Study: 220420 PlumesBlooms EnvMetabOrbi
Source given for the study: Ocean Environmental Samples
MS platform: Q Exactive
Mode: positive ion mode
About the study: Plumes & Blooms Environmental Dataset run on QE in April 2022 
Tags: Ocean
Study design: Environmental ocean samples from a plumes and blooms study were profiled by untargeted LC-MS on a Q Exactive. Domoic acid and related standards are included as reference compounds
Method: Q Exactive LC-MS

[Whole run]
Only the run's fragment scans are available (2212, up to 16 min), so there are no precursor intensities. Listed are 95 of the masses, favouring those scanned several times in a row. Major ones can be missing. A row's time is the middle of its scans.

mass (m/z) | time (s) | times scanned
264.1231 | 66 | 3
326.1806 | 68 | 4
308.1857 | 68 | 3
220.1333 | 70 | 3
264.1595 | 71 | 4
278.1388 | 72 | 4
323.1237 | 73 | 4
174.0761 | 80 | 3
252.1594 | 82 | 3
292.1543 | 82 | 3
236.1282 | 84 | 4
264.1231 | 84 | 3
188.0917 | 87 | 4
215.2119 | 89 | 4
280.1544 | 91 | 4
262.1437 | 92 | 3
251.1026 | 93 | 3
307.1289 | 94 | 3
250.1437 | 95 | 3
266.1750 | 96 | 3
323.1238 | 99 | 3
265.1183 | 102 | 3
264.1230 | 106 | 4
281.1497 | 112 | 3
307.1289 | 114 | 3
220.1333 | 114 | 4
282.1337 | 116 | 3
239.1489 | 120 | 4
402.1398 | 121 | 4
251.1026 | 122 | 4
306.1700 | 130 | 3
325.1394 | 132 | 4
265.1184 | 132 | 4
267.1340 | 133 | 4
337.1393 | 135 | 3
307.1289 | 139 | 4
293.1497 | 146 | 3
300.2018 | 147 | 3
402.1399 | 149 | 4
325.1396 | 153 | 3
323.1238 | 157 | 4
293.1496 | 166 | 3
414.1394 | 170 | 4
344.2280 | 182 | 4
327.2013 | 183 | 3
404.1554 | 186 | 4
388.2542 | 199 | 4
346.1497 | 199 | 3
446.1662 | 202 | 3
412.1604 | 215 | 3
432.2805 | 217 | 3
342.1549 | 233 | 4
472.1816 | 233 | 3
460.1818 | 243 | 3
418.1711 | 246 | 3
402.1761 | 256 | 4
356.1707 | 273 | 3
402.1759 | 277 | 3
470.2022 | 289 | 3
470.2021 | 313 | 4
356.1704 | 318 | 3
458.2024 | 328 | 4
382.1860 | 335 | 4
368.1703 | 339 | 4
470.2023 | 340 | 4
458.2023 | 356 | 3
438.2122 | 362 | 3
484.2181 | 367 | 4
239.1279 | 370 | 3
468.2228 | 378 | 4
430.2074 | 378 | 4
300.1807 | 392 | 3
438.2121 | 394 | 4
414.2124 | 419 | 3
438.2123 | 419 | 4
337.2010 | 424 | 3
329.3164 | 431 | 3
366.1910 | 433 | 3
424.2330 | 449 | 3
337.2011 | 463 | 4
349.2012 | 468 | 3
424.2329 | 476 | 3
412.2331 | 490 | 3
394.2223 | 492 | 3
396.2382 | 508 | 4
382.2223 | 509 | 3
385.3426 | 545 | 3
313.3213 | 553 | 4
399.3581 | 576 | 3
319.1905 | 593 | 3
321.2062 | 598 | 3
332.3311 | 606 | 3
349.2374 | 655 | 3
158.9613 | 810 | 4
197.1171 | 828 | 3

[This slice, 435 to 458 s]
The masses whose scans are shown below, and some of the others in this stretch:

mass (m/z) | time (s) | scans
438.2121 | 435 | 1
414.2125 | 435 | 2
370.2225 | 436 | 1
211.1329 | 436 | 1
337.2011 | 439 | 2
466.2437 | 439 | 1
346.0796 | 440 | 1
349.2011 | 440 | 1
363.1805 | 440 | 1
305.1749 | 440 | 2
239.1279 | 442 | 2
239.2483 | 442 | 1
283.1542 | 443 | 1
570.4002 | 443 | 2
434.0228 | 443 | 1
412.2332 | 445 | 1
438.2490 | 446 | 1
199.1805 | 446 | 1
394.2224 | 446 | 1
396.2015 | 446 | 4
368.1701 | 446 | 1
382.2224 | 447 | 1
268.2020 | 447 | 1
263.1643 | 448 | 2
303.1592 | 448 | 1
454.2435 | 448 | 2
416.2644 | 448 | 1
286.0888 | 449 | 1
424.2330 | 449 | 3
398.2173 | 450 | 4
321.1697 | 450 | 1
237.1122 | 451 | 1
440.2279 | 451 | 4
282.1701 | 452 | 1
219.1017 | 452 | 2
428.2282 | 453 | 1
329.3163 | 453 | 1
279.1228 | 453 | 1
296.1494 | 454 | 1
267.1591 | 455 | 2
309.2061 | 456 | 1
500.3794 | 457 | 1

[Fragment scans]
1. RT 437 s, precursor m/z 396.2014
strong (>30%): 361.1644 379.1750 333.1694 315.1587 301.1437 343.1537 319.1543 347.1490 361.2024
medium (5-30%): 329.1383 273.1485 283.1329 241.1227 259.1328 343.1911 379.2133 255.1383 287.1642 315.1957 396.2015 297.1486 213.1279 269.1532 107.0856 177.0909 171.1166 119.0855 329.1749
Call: C20H30NO7+; most likely C20H26O7 as [M+NH4]+. No structure assigned.
Peak assignments: 107.0856 C8H11+; 119.0855 C9H11+; 171.1166 C13H15+; 177.0909 C11H13O2+; 213.1279 C15H17O+ loss of C5H13NO6; 255.1383 C17H19O2+; 259.1328 C16H19O3+ loss of C4H11NO4; 269.1532 C18H21O2+; 273.1485 C17H21O3+ loss of C3H9NO4; 283.1329 C18H19O3+; 287.1642 C18H23O3+ loss of C2H7NO4; 297.1486 C19H21O3+; 301.1437 C18H21O4+; 315.1587 C19H23O4+; 319.1543 C18H23O5+ loss of C2H7NO2; 329.1383 C19H21O5+; 333.1694 C19H25O5+ loss of CH5NO2; 343.1537 C20H23O5+ loss of 2 H2O + NH3; 347.1490 C19H23O6+; 361.1644 C20H25O6+ loss of H2O + NH3; 379.1750 C20H27O7+ loss of NH3; 396.2015 C20H30NO7+ (precursor)

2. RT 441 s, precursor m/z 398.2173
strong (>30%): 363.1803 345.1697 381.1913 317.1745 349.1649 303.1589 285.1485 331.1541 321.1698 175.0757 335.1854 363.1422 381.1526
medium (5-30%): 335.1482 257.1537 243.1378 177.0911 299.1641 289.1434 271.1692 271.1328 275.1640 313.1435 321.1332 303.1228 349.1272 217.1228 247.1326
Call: C20H32NO7+; most likely C20H28O7 as [M+NH4]+. No structure assigned.
Peak assignments: 175.0757 C11H11O2+; 177.0911 C11H13O2+; 217.1228 C14H17O2+ loss of C6H15NO5; 247.1326 C15H19O3+ loss of C5H13NO4; 257.1537 C17H21O2+; 271.1328 C17H19O3+; 271.1692 C18H23O2+; 275.1640 C17H23O3+ loss of C3H9NO4; 285.1485 C18H21O3+; 289.1434 C17H21O4+; 299.1641 C19H23O3+; 303.1228 C17H19O5+; 303.1589 C18H23O4+; 313.1435 C19H21O4+; 317.1745 C19H25O4+; 321.1332 C17H21O6+; 321.1698 C18H25O5+ loss of C2H7NO2; 331.1541 C19H23O5+; 335.1482 C18H23O6+; 335.1854 C19H27O5+ loss of CH5NO2; 345.1697 C20H25O5+ loss of 2 H2O + NH3; 349.1649 C19H25O6+; 363.1803 C20H27O6+ loss of H2O + NH3; 381.1913 C20H29O7+ loss of NH3

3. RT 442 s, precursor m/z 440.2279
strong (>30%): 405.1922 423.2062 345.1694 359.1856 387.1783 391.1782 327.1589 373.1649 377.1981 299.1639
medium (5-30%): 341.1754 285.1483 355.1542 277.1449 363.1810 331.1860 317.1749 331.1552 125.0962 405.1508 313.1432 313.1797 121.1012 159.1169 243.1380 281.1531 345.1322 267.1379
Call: C22H34NO8+; most likely C22H30O8 as [M+NH4]+. No structure assigned.
Peak assignments: 121.1012 C9H13+; 125.0962 C8H13O+; 159.1169 C12H15+; 243.1380 C16H19O2+ loss of C6H15NO6; 281.1531 C19H21O2+; 299.1639 C19H23O3+; 313.1432 C19H21O4+; 313.1797 C20H25O3+; 317.1749 C19H25O4+ loss of C3H9NO4; 327.1589 C20H23O4+; 331.1552 C19H23O5+; 341.1754 C21H25O4+; 345.1694 C20H25O5+; 355.1542 C21H23O5+; 359.1856 C21H27O5+; 363.1810 C20H27O6+ loss of C2H7NO2; 373.1649 C21H25O6+; 405.1922 C22H29O7+ loss of H2O + NH3

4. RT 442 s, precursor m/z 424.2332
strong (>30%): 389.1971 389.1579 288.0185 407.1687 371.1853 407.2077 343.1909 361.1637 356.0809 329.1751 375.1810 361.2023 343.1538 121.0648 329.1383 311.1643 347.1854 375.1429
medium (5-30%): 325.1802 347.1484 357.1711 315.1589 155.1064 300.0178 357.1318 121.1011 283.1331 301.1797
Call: Ion formula C22H34NO7+; adduct and structure open.
Peak assignments: 121.0648 C8H9O+; 121.1011 C9H13+; 155.1064 C9H15O2+; 301.1797 C19H25O3+ loss of C3H9NO4; 311.1643 C20H23O3+; 315.1589 C19H23O4+; 325.1802 C21H25O3+; 329.1383 C19H21O5+; 329.1751 C20H25O4+; 343.1538 C20H23O5+; 343.1909 C21H27O4+; 347.1484 C19H23O6+; 347.1854 C20H27O5+ loss of C2H7NO2; 361.1637 C20H25O6+; 371.1853 C22H27O5+ loss of 2 H2O + NH3; 375.1810 C21H27O6+; 389.1971 C22H29O6+ loss of H2O + NH3; 407.2077 C22H31O7+ loss of NH3

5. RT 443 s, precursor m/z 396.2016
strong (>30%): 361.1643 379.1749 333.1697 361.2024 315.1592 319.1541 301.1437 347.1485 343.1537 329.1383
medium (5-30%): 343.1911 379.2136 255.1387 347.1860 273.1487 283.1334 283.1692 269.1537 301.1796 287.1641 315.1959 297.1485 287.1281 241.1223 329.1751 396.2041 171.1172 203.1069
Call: C20H30NO7+; most likely C20H26O7 as [M+NH4]+. No structure assigned.
Peak assignments: 171.1172 C13H15+; 203.1069 C13H15O2+ loss of C7H15NO5; 255.1387 C17H19O2+; 269.1537 C18H21O2+; 273.1487 C17H21O3+ loss of C3H9NO4; 283.1334 C18H19O3+; 283.1692 C19H23O2+; 287.1281 C17H19O4+; 287.1641 C18H23O3+ loss of C2H7NO4; 297.1485 C19H21O3+; 301.1437 C18H21O4+; 301.1796 C19H25O3+ loss of CH5NO4; 315.1592 C19H23O4+; 319.1541 C18H23O5+ loss of C2H7NO2; 329.1383 C19H21O5+; 333.1697 C19H25O5+ loss of CH5NO2; 343.1537 C20H23O5+ loss of 2 H2O + NH3; 347.1485 C19H23O6+; 361.1643 C20H25O6+ loss of H2O + NH3; 379.1749 C20H27O7+ loss of NH3; 396.2041 C20H30NO7+ (precursor)

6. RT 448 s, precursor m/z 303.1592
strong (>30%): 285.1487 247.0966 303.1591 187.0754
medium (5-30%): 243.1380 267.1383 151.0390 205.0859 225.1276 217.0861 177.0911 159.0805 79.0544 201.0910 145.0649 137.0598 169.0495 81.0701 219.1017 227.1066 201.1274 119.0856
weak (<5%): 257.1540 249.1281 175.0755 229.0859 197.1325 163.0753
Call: Ion formula C18H23O4+; adduct and structure open.
Peak assignments: 79.0544 C6H7+; 81.0701 C6H9+; 119.0856 C9H11+ loss of C9H12O4; 137.0598 C8H9O2+ loss of C10H14O2; 145.0649 C10H9O+ loss of C8H14O3; 151.0390 C8H7O3+ loss of C10H16O; 159.0805 C11H11O+ loss of C7H12O3; 169.0495 C8H9O4+ loss of C10H14; 175.0755 C11H11O2+ loss of C7H12O2; 177.0911 C11H13O2+ loss of C7H10O2; 187.0754 C12H11O2+ loss of C6H12O2; 201.0910 C13H13O2+ loss of C5H10O2; 201.1274 C14H17O+ loss of C4H6O3; 205.0859 C12H13O3+ loss of C6H10O; 217.0861 C13H13O3+ loss of C5H10O; 219.1017 C13H15O3+ loss of C5H8O; 225.1276 C16H17O+ loss of C2H6O3; 227.1066 C15H15O2+ loss of C3H8O2; 243.1380 C16H19O2+ loss of C2H4O2; 247.0966 C14H15O4+ loss of C4H8; 249.1281 C18H17O+ loss of 3 H2O; 257.1540 C17H21O2+ loss of CH2O2; 267.1383 C18H19O2+ loss of 2 H2O; 285.1487 C18H21O3+ loss of H2O; 303.1591 C18H23O4+ (precursor)

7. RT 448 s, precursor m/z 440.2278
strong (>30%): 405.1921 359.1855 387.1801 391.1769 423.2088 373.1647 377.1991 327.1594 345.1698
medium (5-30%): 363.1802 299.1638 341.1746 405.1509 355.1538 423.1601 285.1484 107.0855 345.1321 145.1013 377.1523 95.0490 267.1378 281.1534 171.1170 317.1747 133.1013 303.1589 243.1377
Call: C22H34NO8+; most likely C22H30O8 as [M+NH4]+. No structure assigned.
Peak assignments: 95.0490 C6H7O+; 107.0855 C8H11+; 133.1013 C10H13+; 145.1013 C11H13+; 171.1170 C13H15+; 243.1377 C16H19O2+ loss of C6H15NO6; 281.1534 C19H21O2+; 299.1638 C19H23O3+; 303.1589 C18H23O4+ loss of C4H11NO4; 317.1747 C19H25O4+ loss of C3H9NO4; 327.1594 C20H23O4+; 341.1746 C21H25O4+; 345.1698 C20H25O5+; 355.1538 C21H23O5+; 359.1855 C21H27O5+; 363.1802 C20H27O6+ loss of C2H7NO2; 373.1647 C21H25O6+; 387.1801 C22H27O6+ loss of 2 H2O + NH3; 405.1921 C22H29O7+ loss of H2O + NH3

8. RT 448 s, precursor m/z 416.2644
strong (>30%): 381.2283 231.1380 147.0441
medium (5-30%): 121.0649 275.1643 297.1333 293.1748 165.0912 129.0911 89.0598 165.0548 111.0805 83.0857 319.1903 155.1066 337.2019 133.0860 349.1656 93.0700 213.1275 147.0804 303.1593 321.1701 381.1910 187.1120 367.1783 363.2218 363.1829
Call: C21H38NO7+; most likely C21H34O7 as [M+NH4]+. No structure assigned.
Peak assignments: 83.0857 C6H11+; 89.0598 C4H9O2+; 93.0700 C7H9+; 111.0805 C7H11O+; 121.0649 C8H9O+; 129.0911 C7H13O2+; 133.0860 C6H13O3+; 147.0441 C9H7O2+; 147.0804 C10H11O+; 155.1066 C9H15O2+; 165.0548 C9H9O3+; 165.0912 C10H13O2+; 187.1120 C13H15O+; 213.1275 C15H17O+; 303.1593 C18H23O4+; 319.1903 C19H27O4+; 321.1701 C18H25O5+; 337.2019 C19H29O5+; 381.2283 C21H33O6+ loss of H2O + NH3

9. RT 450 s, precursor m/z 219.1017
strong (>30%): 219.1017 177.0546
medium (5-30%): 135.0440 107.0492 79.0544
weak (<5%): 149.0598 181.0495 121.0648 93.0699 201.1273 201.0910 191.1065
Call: Ion formula C13H15O3+; adduct and structure open.
Peak assignments: 79.0544 C6H7+ loss of C7H8O3; 107.0492 C7H7O+ loss of C6H8O2; 121.0648 C8H9O+ loss of C5H6O2; 135.0440 C8H7O2+ loss of C5H8O; 149.0598 C9H9O2+ loss of C4H6O; 177.0546 C10H9O3+ loss of C3H6; 219.1017 C13H15O3+ (precursor)

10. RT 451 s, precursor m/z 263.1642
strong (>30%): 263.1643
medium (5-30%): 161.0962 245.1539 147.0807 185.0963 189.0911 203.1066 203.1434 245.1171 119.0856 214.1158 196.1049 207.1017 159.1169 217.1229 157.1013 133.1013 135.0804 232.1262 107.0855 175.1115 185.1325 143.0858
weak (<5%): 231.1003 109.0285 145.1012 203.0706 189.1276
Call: Ion formula C16H23O3+; adduct and structure open.
Peak assignments: 107.0855 C8H11+ loss of C8H12O3; 109.0285 C6H5O2+ loss of C10H18O; 119.0856 C9H11+ loss of C7H12O3; 133.1013 C10H13+ loss of C6H10O3; 135.0804 C9H11O+ loss of C7H12O2; 143.0858 C11H11+ loss of C5H12O3; 145.1012 C11H13+ loss of C5H10O3; 147.0807 C10H11O+ loss of C6H12O2; 157.1013 C12H13+ loss of C4H10O3; 159.1169 C12H15+ loss of C4H8O3; 161.0962 C11H13O+ loss of C5H10O2; 175.1115 C12H15O+ loss of C4H8O2; 185.0963 C13H13O+; 185.1325 C14H17+ loss of C2H6O3; 189.0911 C12H13O2+ loss of C4H10O; 189.1276 C13H17O+ loss of C3H6O2; 203.1066 C13H15O2+ loss of C3H8O; 203.1434 C14H19O+ loss of C2H4O2; 207.1017 C12H15O3+ loss of C4H8; 217.1229 C14H17O2+ loss of C2H6O; 245.1539 C16H21O2+ loss of H2O; 263.1643 C16H23O3+ (precursor)

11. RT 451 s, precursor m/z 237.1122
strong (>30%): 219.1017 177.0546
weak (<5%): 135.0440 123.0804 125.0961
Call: C13H17O4+; most likely C13H16O4 as [M+H]+. No structure assigned.
Peak assignments: 123.0804 C8H11O+ loss of C5H6O3; 135.0440 C8H7O2+ loss of C5H10O2; 177.0546 C10H9O3+ loss of C3H8O; 219.1017 C13H15O3+ loss of H2O

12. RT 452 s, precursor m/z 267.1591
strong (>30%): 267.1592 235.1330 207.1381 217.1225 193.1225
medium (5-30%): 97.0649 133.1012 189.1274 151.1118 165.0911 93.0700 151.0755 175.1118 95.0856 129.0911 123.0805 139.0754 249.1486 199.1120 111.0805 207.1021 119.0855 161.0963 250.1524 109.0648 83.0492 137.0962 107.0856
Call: Ion formula C15H23O4+; adduct and structure open.
Peak assignments: 83.0492 C5H7O+ loss of C10H16O3; 93.0700 C7H9+ loss of C8H14O4; 95.0856 C7H11+ loss of C8H12O4; 97.0649 C6H9O+ loss of C9H14O3; 107.0856 C8H11+ loss of C7H12O4; 109.0648 C7H9O+ loss of C8H14O3; 111.0805 C7H11O+ loss of C8H12O3; 119.0855 C9H11+ loss of C6H12O4; 123.0805 C8H11O+ loss of C7H12O3; 129.0911 C7H13O2+ loss of C8H10O2; 133.1012 C10H13+ loss of C5H10O4; 137.0962 C9H13O+ loss of C6H10O3; 139.0754 C8H11O2+ loss of C7H12O2; 151.0755 C9H11O2+ loss of C6H12O2; 151.1118 C10H15O+ loss of C5H8O3; 161.0963 C11H13O+ loss of C4H10O3; 165.0911 C10H13O2+ loss of C5H10O2; 175.1118 C12H15O+ loss of C3H8O3; 189.1274 C13H17O+ loss of C2H6O3; 193.1225 C12H17O2+ loss of C3H6O2; 199.1120 C14H15O+; 207.1021 C12H15O3+ loss of C3H8O; 207.1381 C13H19O2+ loss of C2H4O2; 217.1225 C14H17O2+; 235.1330 C14H19O3+ loss of CH4O; 249.1486 C15H21O3+ loss of H2O; 267.1592 C15H23O4+ (precursor)

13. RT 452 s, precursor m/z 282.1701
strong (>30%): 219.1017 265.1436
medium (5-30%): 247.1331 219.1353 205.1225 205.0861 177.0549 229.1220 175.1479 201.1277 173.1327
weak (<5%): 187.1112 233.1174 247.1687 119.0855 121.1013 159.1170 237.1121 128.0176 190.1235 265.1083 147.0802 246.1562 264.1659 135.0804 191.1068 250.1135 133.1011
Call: C15H24NO4+; most likely C15H20O4 as [M+NH4]+. No structure assigned.
Peak assignments: 119.0855 C9H11+ loss of C6H13NO4; 121.1013 C9H13+ loss of C6H11NO4; 173.1327 C13H17+ loss of C2H7NO4; 175.1479 C13H19+ loss of C2H5NO4; 187.1112 C13H15O+; 201.1277 C14H17O+; 205.0861 C12H13O3+; 205.1225 C13H17O2+ loss of C2H7NO2; 219.1017 C13H15O3+; 229.1220 C15H17O2+ loss of 2 H2O + NH3; 233.1174 C14H17O3+; 247.1331 C15H19O3+ loss of H2O + NH3; 265.1436 C15H21O4+ loss of NH3

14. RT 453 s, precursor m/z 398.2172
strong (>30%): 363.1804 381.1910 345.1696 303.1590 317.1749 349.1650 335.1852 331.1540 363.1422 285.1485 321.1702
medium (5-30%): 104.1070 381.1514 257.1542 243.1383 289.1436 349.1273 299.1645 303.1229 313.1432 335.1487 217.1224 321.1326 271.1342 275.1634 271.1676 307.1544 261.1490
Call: Ion formula C20H32NO7+; adduct and structure open.
Peak assignments: 217.1224 C14H17O2+ loss of C6H15NO5; 257.1542 C17H21O2+; 261.1490 C16H21O3+ loss of C4H11NO4; 275.1634 C17H23O3+ loss of C3H9NO4; 285.1485 C18H21O3+; 289.1436 C17H21O4+; 299.1645 C19H23O3+; 303.1229 C17H19O5+; 303.1590 C18H23O4+; 307.1544 C17H23O5+ loss of C3H9NO2; 313.1432 C19H21O4+; 317.1749 C19H25O4+; 321.1326 C17H21O6+; 321.1702 C18H25O5+ loss of C2H7NO2; 331.1540 C19H23O5+; 335.1487 C18H23O6+; 335.1852 C19H27O5+ loss of CH5NO2; 345.1696 C20H25O5+ loss of 2 H2O + NH3; 349.1650 C19H25O6+; 363.1804 C20H27O6+ loss of H2O + NH3; 381.1910 C20H29O7+ loss of NH3

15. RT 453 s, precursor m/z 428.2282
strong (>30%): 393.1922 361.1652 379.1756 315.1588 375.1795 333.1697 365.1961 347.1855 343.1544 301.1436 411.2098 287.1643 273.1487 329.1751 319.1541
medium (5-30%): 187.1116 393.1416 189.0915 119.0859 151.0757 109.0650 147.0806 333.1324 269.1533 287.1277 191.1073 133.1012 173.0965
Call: C21H34NO8+; most likely C21H30O8 as [M+NH4]+. No structure assigned.
Peak assignments: 109.0650 C7H9O+; 119.0859 C9H11+; 133.1012 C10H13+; 147.0806 C10H11O+; 151.0757 C9H11O2+; 173.0965 C12H13O+; 187.1116 C13H15O+; 189.0915 C12H13O2+; 191.1073 C12H15O2+; 269.1533 C18H21O2+; 287.1643 C18H23O3+; 301.1436 C18H21O4+; 315.1588 C19H23O4+; 319.1541 C18H23O5+; 329.1751 C20H25O4+; 333.1697 C19H25O5+; 343.1544 C20H23O5+; 347.1855 C20H27O5+; 361.1652 C20H25O6+; 365.1961 C20H29O6+ loss of CH5NO2; 375.1795 C21H27O6+ loss of 2 H2O + NH3; 379.1756 C20H27O7+; 393.1922 C21H29O7+ loss of H2O + NH3

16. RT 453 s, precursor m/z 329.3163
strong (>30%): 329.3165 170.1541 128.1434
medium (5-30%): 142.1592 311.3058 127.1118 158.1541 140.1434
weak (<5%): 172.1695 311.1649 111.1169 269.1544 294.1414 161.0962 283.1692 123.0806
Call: Ion formula C19H41N2O2+; adduct and structure open.
Peak assignments: 127.1118 C8H15O+; 128.1434 C8H18N+; 140.1434 C9H18N+ loss of C10H23NO2; 142.1592 C9H20N+ loss of C10H21NO2; 158.1541 C9H20NO+ loss of C10H21NO; 170.1541 C10H20NO+ loss of C9H21NO; 172.1695 C10H22NO+ loss of C9H19NO; 311.3058 C19H39N2O+ loss of H2O; 329.3165 C19H41N2O2+ (precursor)

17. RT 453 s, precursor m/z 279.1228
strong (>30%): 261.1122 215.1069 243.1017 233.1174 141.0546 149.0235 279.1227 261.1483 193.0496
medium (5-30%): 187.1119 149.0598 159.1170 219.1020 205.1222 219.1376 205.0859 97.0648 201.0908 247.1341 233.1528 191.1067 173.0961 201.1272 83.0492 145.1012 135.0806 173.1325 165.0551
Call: Ion formula C15H19O5+; adduct and structure open.
Peak assignments: 83.0492 C5H7O+ loss of C10H12O4; 97.0648 C6H9O+ loss of C9H10O4; 135.0806 C9H11O+ loss of C6H8O4; 141.0546 C7H9O3+ loss of C8H10O2; 145.1012 C11H13+ loss of C4H6O5; 149.0235 C8H5O3+ loss of C7H14O2; 149.0598 C9H9O2+ loss of C6H10O3; 159.1170 C12H15+ loss of C3H4O5; 165.0551 C9H9O3+ loss of C6H10O2; 173.0961 C12H13O+ loss of C3H6O4; 173.1325 C13H17+ loss of C2H2O5; 187.1119 C13H15O+ loss of C2H4O4; 191.1067 C12H15O2+ loss of C3H4O3; 193.0496 C10H9O4+ loss of C5H10O; 201.0908 C13H13O2+ loss of C2H6O3; 201.1272 C14H17O+ loss of CH2O4; 205.0859 C12H13O3+ loss of C3H6O2; 205.1222 C13H17O2+ loss of C2H2O3; 215.1069 C14H15O2+ loss of CH2O2 + H2O; 219.1020 C13H15O3+ loss of C2H4O2; 233.1174 C14H17O3+ loss of CH2O2; 243.1017 C15H15O3+ loss of 2 H2O; 261.1122 C15H17O4+ loss of H2O; 279.1227 C15H19O5+ (precursor)

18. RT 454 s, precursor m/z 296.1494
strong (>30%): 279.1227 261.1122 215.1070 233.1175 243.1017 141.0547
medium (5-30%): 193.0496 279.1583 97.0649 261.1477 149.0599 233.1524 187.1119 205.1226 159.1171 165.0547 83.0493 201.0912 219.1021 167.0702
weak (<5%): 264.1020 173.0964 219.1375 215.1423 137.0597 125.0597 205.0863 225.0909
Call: C15H22NO5+; most likely C15H18O5 as [M+NH4]+. No structure assigned.
Peak assignments: 83.0493 C5H7O+; 97.0649 C6H9O+ loss of C9H13NO4; 141.0547 C7H9O3+ loss of C8H13NO2; 149.0599 C9H9O2+ loss of C6H13NO3; 159.1171 C12H15+ loss of C3H7NO5; 165.0547 C9H9O3+ loss of C6H13NO2; 167.0702 C9H11O3+ loss of C6H11NO2; 173.0964 C12H13O+ loss of C3H9NO4; 187.1119 C13H15O+ loss of C2H7NO4; 193.0496 C10H9O4+ loss of C5H13NO; 201.0912 C13H13O2+; 205.1226 C13H17O2+ loss of C2H5NO3; 215.1070 C14H15O2+; 219.1021 C13H15O3+ loss of C2H7NO2; 233.1175 C14H17O3+ loss of CH5NO2; 243.1017 C15H15O3+ loss of 2 H2O + NH3; 261.1122 C15H17O4+ loss of H2O + NH3; 279.1227 C15H19O5+ loss of NH3

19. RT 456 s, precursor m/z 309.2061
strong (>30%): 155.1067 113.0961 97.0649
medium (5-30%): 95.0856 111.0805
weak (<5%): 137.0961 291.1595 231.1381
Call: Ion formula C18H29O4+; adduct and structure open.
Peak assignments: 95.0856 C7H11+; 97.0649 C6H9O+; 111.0805 C7H11O+ loss of C11H18O3; 113.0961 C7H13O+ loss of C11H16O3; 137.0961 C9H13O+ loss of C9H16O3; 155.1067 C9H15O2+ loss of C9H14O2

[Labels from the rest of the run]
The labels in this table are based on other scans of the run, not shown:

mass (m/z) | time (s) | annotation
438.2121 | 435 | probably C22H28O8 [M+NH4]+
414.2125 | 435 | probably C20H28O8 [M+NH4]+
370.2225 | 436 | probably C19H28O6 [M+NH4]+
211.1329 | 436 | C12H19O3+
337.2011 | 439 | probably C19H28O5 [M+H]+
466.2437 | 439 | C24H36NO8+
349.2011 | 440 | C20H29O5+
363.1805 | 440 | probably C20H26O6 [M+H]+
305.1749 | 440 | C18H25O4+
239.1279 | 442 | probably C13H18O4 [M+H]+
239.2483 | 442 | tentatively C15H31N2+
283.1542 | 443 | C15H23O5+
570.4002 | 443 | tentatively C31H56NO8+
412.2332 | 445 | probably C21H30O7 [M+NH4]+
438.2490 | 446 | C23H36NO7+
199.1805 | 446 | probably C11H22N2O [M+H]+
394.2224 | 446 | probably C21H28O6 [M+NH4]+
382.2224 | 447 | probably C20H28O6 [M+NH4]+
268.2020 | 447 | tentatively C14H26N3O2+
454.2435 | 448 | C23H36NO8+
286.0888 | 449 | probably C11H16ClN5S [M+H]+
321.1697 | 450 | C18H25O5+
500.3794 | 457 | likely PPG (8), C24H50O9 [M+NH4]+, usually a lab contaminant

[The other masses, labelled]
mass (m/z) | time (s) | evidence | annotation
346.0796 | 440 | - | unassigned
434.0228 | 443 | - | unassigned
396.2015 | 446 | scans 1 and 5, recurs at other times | probably C20H26O7 [M+NH4]+ (perhaps background, or a peak's tail)
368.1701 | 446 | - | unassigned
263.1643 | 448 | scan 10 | C16H23O3+
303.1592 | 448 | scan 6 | C18H23O4+
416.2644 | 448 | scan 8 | probably C21H34O7 [M+NH4]+
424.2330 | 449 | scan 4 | C22H34NO7+
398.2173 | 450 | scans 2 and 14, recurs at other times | probably C20H28O7 [M+NH4]+ (perhaps background, or a peak's tail)
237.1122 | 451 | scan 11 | probably C13H16O4 [M+H]+
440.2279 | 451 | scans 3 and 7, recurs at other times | probably C22H30O8 [M+NH4]+ (perhaps background, or a peak's tail)
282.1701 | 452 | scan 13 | probably C15H20O4 [M+NH4]+
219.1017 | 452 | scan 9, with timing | probably [M+H-H2O]+ of the molecule that gives 237.1122 (C13H16O4)
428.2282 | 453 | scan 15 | probably C21H30O8 [M+NH4]+
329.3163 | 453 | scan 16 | C19H41N2O2+
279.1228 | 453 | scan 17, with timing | probably [M+H]+ of the molecule that gives 296.1494 (C15H18O5)
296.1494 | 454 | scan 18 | probably C15H18O5 [M+NH4]+
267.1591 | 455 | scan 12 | C15H23O4+
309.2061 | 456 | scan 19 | C18H29O4+

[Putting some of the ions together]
- At 451 s, 2 masses probably come from one molecule, C13H16O4: 237.1122 [M+H]+ and 219.1017 [M+H-H2O]+.
- At 454 s, 2 masses probably come from one molecule, C15H18O5: 296.1494 [M+NH4]+ and 279.1228 [M+H]+.